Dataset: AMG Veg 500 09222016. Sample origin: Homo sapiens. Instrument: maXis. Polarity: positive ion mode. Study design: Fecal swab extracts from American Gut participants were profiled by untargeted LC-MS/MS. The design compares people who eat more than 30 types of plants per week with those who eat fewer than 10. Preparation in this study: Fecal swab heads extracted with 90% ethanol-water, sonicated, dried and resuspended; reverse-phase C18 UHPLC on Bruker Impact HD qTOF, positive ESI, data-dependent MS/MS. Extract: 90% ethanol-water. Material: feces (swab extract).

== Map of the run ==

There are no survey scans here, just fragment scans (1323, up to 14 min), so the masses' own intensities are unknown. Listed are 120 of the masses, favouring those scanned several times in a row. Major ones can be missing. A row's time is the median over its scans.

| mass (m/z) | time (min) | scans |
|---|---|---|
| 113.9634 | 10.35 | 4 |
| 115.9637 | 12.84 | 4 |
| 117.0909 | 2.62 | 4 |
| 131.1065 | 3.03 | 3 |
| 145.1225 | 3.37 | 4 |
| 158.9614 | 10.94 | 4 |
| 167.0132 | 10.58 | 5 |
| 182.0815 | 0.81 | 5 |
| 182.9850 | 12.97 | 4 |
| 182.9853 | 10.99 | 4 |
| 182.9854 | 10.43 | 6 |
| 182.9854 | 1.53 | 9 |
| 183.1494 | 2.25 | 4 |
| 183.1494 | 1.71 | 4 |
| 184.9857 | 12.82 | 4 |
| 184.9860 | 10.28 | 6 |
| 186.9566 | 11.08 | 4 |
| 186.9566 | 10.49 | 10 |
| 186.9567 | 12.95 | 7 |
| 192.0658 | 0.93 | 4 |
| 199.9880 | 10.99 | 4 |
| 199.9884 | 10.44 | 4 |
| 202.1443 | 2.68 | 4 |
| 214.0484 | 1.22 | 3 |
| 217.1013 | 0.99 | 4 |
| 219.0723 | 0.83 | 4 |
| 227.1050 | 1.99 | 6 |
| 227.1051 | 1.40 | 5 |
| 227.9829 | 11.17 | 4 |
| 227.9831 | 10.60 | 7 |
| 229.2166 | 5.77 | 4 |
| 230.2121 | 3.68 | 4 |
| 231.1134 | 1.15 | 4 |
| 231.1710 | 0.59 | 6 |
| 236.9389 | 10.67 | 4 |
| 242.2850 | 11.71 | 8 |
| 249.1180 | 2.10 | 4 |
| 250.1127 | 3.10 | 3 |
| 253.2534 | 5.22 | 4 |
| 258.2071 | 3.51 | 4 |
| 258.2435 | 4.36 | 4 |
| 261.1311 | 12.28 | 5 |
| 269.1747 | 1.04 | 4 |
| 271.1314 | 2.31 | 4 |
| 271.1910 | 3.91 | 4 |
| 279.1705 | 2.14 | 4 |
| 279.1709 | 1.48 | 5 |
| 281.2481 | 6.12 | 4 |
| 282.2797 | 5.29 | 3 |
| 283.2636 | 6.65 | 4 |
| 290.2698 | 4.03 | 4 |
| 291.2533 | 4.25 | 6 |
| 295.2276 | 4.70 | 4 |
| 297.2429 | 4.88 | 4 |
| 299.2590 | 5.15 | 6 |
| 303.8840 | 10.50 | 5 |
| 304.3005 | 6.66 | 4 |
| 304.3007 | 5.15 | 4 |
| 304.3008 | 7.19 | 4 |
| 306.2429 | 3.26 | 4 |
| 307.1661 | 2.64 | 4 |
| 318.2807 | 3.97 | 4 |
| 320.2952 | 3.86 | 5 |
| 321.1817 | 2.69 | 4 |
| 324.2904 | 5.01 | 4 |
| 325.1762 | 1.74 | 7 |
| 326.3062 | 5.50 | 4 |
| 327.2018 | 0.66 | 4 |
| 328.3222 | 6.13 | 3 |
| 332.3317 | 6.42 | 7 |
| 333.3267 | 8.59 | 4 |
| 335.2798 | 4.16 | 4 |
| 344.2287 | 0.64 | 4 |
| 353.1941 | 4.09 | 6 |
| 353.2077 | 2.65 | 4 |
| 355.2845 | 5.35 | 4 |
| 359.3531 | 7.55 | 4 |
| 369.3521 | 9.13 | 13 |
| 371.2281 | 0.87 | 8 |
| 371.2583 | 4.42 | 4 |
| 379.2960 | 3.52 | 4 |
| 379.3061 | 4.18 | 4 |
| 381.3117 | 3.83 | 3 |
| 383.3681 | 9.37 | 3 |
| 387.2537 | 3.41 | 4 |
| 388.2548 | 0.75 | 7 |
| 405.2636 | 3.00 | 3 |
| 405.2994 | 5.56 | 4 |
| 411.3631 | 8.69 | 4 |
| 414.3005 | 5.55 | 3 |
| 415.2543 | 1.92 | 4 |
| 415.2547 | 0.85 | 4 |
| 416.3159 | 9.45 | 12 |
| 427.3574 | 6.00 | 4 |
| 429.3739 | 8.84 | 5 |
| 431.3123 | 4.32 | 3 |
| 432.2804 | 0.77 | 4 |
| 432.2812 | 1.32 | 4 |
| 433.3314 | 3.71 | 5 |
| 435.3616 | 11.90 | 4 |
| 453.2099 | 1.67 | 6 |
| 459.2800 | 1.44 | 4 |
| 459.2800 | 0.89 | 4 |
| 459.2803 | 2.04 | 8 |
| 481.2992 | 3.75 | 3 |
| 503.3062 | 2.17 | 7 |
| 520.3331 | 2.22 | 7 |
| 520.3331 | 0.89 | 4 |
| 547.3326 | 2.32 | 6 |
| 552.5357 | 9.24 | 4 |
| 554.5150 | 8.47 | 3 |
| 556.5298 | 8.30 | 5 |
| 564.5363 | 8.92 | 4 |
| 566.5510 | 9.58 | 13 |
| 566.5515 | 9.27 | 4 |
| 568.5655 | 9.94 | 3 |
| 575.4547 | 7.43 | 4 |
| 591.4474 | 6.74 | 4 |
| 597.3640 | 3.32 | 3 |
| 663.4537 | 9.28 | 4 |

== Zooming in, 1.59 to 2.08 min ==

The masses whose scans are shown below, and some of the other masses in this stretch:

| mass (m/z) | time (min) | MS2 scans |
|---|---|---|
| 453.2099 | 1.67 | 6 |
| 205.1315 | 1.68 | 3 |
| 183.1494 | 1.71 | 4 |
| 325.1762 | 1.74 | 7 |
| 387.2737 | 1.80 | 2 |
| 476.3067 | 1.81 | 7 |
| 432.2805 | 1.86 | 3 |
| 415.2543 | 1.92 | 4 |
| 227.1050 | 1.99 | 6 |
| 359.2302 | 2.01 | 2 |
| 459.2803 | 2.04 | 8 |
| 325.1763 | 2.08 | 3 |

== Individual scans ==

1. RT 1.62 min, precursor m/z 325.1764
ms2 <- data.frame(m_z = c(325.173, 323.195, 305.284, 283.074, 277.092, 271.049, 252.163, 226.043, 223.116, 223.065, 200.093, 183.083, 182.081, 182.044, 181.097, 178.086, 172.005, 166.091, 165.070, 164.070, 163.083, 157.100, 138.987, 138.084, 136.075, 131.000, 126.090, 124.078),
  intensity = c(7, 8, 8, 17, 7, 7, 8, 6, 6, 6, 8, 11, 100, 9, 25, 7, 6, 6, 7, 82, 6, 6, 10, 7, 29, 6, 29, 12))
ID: Ion formula probably C16H25N2O5+. Estimated probability 0.63.
Assigned peaks: 126.090 C7H12NO+; 136.075 C8H10NO+; 164.070 C9H10NO2+; 178.086 C10H12NO2+; 181.097 C9H13N2O2+; 182.044 C8H8NO4+; 182.081 C9H12NO3+; 325.173 C16H25N2O5+ (precursor)

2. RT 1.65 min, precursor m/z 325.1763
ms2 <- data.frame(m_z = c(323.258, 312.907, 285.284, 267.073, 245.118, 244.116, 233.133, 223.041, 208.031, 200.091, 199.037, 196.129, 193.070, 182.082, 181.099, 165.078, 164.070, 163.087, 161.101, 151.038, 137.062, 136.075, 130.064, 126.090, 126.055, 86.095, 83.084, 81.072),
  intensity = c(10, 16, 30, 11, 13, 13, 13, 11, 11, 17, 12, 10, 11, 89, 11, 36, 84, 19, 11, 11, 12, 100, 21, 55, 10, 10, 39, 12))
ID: Ion formula probably C16H25N2O5+.

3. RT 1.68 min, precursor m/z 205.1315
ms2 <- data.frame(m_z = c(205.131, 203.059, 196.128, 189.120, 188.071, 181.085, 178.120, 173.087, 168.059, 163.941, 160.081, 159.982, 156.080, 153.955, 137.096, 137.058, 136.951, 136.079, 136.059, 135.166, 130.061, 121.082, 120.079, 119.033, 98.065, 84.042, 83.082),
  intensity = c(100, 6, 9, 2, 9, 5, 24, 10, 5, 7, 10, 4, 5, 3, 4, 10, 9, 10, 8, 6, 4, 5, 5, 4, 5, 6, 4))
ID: Ion formula C10H18N2NaO+; adduct and structure open. A better scan would help confirm this.

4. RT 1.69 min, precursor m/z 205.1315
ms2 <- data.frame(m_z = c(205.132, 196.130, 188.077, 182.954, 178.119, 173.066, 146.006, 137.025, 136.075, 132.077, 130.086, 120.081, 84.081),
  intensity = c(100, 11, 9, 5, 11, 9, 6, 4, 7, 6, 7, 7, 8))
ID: Ion formula C10H18N2NaO+; adduct and structure open. A better scan would help confirm this.

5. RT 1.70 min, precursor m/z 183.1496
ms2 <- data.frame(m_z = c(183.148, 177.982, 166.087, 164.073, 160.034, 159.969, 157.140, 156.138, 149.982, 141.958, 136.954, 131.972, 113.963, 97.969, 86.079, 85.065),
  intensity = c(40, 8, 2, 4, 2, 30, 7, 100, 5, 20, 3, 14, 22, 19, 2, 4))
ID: Likely formula C10H18N2O ([M+H]+, ion C10H19N2O+).

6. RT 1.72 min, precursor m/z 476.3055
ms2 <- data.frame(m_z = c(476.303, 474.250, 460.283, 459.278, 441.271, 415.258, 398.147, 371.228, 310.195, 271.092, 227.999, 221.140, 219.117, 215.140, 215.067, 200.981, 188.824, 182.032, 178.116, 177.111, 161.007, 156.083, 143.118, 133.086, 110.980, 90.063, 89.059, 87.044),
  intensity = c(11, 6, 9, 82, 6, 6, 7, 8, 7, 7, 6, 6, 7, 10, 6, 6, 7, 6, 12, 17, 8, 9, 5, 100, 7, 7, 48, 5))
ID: [M+NH4]+ of C20H42O11, probably decaethylene glycol, OCCOCCOCCOCCOCCOCCOCCOCCOCCOCCO. Estimated probability 0.84.
Structure candidates for C20H42O11 [M+NH4]+, most likely first: 84% decaethylene glycol, OCCOCCOCCOCCOCCOCCOCCOCCOCCOCCO; 16% not listed
Assigned peaks: 87.044 C4H7O2+; 89.059 C4H9O2+ from *CCOCCO; 133.086 C6H13O3+ from *CCOCCOCCO; 219.117 C17H15+; 371.228 C16H35O9+ from *OCCOCCOCCOCCOCCOCCOCCOCCO; 441.271 C20H41O10+ loss of H2O + NH3; 459.278 C20H43O11+ loss of NH3; 476.303 C20H46NO11+ (precursor)

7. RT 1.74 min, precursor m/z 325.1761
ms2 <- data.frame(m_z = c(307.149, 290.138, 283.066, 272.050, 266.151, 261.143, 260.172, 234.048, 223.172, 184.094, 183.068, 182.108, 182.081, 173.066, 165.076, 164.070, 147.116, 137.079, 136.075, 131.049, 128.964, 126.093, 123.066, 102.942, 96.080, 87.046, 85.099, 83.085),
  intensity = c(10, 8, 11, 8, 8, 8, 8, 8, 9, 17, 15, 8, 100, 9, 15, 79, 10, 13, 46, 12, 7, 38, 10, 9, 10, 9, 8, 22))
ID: Ion formula probably C16H25N2O5+. Estimated probability 0.57.
Assigned peaks: 83.085 C6H11+; 96.080 C6H10N+; 131.049 C9H7O+; 136.075 C8H10NO+; 147.116 C11H15+; 164.070 C9H10NO2+; 182.081 C9H12NO3+; 261.143 C11H21N2O5+ loss of C5H4; 290.138 C16H20NO4+ loss of H2O + NH3

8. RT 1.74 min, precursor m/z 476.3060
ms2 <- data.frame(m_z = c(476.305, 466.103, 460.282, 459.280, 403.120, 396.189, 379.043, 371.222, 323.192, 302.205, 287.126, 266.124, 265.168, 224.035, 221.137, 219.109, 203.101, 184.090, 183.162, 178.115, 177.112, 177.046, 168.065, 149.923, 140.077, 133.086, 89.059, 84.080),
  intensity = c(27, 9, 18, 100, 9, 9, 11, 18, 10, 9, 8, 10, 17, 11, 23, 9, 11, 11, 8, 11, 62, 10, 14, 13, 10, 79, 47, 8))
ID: [M+NH4]+ of C20H42O11, probably decaethylene glycol, OCCOCCOCCOCCOCCOCCOCCOCCOCCOCCO. Estimated probability 0.85. Class: Organooxygen compounds.
Structure candidates for C20H42O11 [M+NH4]+, most likely first: 85% decaethylene glycol, OCCOCCOCCOCCOCCOCCOCCOCCOCCOCCO; 3% COC(COCCOCCOCCOCCOCCOCCOCCOCCO)OC; 12% not listed
Assigned peaks: 89.059 C4H9O2+ from *CCOCCO; 133.086 C6H13O3+ from *CCOCCOCCO; 168.065 C8H10NO3+; 177.112 C8H17O4+ from *CCOCCOCCOCCO; 459.280 C20H43O11+ loss of NH3; 476.305 C20H46NO11+ (precursor)

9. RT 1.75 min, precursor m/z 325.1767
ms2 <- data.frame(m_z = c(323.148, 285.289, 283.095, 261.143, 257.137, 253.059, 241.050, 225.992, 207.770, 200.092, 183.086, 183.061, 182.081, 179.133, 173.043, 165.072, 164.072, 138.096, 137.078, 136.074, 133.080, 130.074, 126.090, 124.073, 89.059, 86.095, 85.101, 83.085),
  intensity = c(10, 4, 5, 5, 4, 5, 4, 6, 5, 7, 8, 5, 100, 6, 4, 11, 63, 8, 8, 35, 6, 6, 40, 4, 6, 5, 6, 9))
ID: Ion formula probably C16H25N2O5+. This spectrum alone may not be enough to confirm it.

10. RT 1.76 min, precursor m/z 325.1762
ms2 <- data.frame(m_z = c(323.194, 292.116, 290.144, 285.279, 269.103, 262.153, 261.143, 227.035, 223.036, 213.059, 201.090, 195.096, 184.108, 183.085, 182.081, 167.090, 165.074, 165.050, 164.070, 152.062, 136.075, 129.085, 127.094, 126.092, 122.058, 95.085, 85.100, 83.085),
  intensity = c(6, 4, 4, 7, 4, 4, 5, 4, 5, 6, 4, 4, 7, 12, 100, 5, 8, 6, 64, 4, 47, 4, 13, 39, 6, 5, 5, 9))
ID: Ion formula probably C16H25N2O5+. This spectrum alone may not be enough to confirm it. Estimated probability 0.69.
Assigned peaks: 83.085 C6H11+; 95.085 C7H11+; 126.092 C7H12NO+; 136.075 C8H10NO+; 164.070 C9H10NO2+; 165.050 C4H9N2O5+; 182.081 C9H12NO3+; 201.090 C13H13O2+

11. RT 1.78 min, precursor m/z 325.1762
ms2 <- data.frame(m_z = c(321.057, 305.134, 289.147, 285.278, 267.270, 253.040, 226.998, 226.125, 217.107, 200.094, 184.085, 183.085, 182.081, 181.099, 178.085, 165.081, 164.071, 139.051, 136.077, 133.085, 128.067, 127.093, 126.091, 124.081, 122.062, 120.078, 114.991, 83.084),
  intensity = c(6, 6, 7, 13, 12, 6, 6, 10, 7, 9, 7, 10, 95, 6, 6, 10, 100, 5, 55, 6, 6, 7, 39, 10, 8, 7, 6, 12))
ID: Ion formula probably C16H25N2O5+. Estimated probability 0.68.
Assigned peaks: 126.091 C7H12NO+; 139.051 C6H7N2O2+; 164.071 C9H10NO2+; 178.085 C10H12NO2+; 182.081 C9H12NO3+; 217.107 C10H17O5+

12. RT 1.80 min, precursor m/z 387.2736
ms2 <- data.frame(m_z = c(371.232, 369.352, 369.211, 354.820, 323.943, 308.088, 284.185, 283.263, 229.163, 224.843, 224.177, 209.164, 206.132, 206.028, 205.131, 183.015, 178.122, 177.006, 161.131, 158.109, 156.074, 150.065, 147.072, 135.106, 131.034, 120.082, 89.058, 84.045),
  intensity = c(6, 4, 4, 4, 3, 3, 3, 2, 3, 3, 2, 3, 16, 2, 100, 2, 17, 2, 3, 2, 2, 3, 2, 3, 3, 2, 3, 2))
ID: Ion formula C20H36N4NaO2+; adduct and structure open. Estimated probability 0.98.
Assigned peaks: 178.122 C11H16NO+; 205.131 C10H18N2NaO+

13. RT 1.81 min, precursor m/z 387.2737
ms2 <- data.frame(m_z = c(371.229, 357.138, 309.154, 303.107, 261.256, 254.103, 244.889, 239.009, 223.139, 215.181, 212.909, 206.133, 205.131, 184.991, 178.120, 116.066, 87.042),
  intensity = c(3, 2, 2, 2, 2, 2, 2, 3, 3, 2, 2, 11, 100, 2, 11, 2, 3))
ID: Ion formula probably C20H36N4NaO2+. A better scan would help confirm this. Estimated probability 0.74.
Assigned peaks: 178.120 C9H17NNaO+; 205.131 C10H18N2NaO+

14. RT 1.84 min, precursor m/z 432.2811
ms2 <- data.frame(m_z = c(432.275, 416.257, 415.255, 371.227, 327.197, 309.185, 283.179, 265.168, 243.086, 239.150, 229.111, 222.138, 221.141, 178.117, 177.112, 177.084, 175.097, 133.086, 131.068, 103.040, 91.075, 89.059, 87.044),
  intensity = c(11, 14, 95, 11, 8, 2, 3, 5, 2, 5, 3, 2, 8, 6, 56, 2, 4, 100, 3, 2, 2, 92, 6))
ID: [M+NH4]+ of C18H38O10, probably Nonaethylene glycol, OCCOCCOCCOCCOCCOCCOCCOCCOCCO. Estimated probability 0.86. Class: Organooxygen compounds.
Structure candidates for C18H38O10 [M+NH4]+, most likely first: 86% Nonaethylene glycol, OCCOCCOCCOCCOCCOCCOCCOCCOCCO; 14% not listed
Assigned peaks: 87.044 C4H7O2+; 133.086 C6H13O3+ from *CCOCCOCCO; 177.112 C8H17O4+ from *CCOCCOCCOCCO; 371.227 C16H35O9+ from *OCCOCCOCCOCCOCCOCCOCCOCCO; 415.255 C18H39O10+ loss of NH3

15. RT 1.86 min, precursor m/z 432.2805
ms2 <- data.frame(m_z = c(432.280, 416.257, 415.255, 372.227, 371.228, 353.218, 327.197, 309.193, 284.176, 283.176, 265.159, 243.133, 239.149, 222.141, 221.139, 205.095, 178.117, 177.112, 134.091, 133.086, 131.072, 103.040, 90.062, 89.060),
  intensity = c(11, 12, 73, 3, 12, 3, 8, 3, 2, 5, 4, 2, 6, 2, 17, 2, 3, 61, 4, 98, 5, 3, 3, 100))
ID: [M+NH4]+ of C18H38O10, probably Nonaethylene glycol, OCCOCCOCCOCCOCCOCCOCCOCCOCCO. Estimated probability 0.86. Class: Organooxygen compounds.
Structure candidates for C18H38O10 [M+NH4]+, most likely first: 86% Nonaethylene glycol, OCCOCCOCCOCCOCCOCCOCCOCCOCCO; 14% not listed
Assigned peaks: 89.060 C4H9O2+ from *CCOCCO; 133.086 C6H13O3+ from *CCOCCOCCO; 177.112 C8H17O4+ from *CCOCCOCCOCCO; 221.139 C10H21O5+ from *CCOCCOCCOCCOCCO; 239.149 C10H23O6+ from *OCCOCCOCCOCCOCCO; 283.176 C12H27O7+ from *OCCOCCOCCOCCOCCOCCO; 371.228 C16H35O9+ from *OCCOCCOCCOCCOCCOCCOCCOCCO; 432.280 C18H42NO10+ (precursor)

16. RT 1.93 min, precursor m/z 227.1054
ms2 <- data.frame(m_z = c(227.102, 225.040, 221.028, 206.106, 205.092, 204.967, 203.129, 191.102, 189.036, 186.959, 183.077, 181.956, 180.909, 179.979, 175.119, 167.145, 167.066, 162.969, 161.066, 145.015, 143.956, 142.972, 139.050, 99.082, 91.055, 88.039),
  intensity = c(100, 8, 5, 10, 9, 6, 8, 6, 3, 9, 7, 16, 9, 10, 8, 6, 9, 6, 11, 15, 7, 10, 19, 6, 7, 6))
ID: Unknown.

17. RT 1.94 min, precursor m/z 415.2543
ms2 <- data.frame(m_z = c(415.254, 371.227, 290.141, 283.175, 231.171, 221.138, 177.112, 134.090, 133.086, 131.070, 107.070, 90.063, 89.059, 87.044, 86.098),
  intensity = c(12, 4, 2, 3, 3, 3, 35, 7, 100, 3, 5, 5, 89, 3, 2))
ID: Elutes with scan 14, and together they fit one molecule, C18H38O10, as [M+NH4]+ there and [M+H]+ here. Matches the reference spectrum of Nonaethylene glycol. Formula C18H38O10, ion [M+H]+, structure O(CCOCCOCCO)CCOCCOCCOCCOCCOCCO.
Assigned peaks: 87.044 C4H7O2+; 89.059 C4H9O2+ from *CCOCCO; 107.070 C4H11O3+ from *OCCOCCO; 131.070 C6H11O3+; 133.086 C6H13O3+ from *CCOCCOCCO; 177.112 C8H17O4+ from *CCOCCOCCOCCO; 221.138 C10H21O5+ from *CCOCCOCCOCCOCCO; 283.175 C12H27O7+ from *OCCOCCOCCOCCOCCOCCO; 371.227 C16H35O9+ loss of C2H4O; 415.254 C18H39O10+ (precursor)

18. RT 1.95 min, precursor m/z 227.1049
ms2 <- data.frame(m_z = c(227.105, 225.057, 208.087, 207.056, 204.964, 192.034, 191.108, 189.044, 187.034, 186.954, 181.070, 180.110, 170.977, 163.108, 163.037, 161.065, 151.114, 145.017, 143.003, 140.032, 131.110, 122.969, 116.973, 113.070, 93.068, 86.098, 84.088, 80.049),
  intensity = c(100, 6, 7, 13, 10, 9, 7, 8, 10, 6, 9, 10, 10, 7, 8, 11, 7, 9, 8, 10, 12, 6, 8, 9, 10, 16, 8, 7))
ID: Low-mass fragments fit 163.108 C6H15N2O3+.

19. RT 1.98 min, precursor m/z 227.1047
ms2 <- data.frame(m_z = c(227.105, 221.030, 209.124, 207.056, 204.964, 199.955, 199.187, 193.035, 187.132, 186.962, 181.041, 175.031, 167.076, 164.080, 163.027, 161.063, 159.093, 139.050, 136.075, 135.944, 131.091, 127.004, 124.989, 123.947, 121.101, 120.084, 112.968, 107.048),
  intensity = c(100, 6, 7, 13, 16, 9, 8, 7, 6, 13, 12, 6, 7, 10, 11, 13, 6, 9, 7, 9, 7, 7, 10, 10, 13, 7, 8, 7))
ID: Low-mass fragments fit 121.101 C9H13+.

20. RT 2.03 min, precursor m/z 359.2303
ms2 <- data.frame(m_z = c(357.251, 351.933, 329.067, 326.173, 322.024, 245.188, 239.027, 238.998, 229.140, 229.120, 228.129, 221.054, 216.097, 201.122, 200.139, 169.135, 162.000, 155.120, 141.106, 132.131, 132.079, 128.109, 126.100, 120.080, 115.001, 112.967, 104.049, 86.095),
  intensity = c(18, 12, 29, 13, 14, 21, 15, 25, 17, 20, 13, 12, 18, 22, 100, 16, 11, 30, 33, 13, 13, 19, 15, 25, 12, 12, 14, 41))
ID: Low-mass fragments fit 120.080 C8H10N+, 104.049 C7H6N+.

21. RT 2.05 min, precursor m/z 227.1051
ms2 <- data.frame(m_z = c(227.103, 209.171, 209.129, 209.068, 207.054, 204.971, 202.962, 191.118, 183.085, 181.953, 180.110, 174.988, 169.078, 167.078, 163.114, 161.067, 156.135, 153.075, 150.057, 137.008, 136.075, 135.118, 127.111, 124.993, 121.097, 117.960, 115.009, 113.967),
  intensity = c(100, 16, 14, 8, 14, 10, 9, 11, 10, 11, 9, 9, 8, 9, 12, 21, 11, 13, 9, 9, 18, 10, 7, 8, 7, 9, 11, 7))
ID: Low-mass fragments fit 121.097 C4H13N2O2+.

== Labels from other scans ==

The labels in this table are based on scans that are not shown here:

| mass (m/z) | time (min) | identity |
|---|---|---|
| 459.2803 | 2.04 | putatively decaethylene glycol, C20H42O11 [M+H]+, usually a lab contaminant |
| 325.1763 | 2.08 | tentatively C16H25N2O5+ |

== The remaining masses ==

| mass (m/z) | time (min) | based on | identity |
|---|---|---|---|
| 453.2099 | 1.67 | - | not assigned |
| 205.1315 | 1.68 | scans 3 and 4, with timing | probably [M+Na]+ of the molecule that gives 183.1494 (C10H18N2O) |
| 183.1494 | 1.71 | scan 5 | probably C10H18N2O [M+H]+ |
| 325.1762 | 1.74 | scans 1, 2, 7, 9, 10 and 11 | tentatively C16H25N2O5+ |
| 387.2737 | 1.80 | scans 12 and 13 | C20H36N4NaO2+ |
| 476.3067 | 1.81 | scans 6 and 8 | likely decaethylene glycol, C20H42O11 [M+NH4]+, usually a lab contaminant |
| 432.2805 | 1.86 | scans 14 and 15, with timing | probably [M+NH4]+ of the molecule that gives 415.2543 (putatively Nonaethylene glycol), usually a lab contaminant |
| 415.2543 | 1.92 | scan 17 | putatively Nonaethylene glycol, C18H38O10 [M+H]+, usually a lab contaminant |
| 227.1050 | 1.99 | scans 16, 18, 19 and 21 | not assigned |
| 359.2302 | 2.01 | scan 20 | not assigned |

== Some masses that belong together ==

- At 1.71 min, 2 masses probably come from one molecule, C10H18N2O: 183.1494 [M+H]+ and 205.1315 [M+Na]+.
- At 1.92 min, 2 masses probably come from one molecule, putatively Nonaethylene glycol (C18H38O10), usually a lab contaminant: 415.2543 [M+H]+ and 432.2805 [M+NH4]+.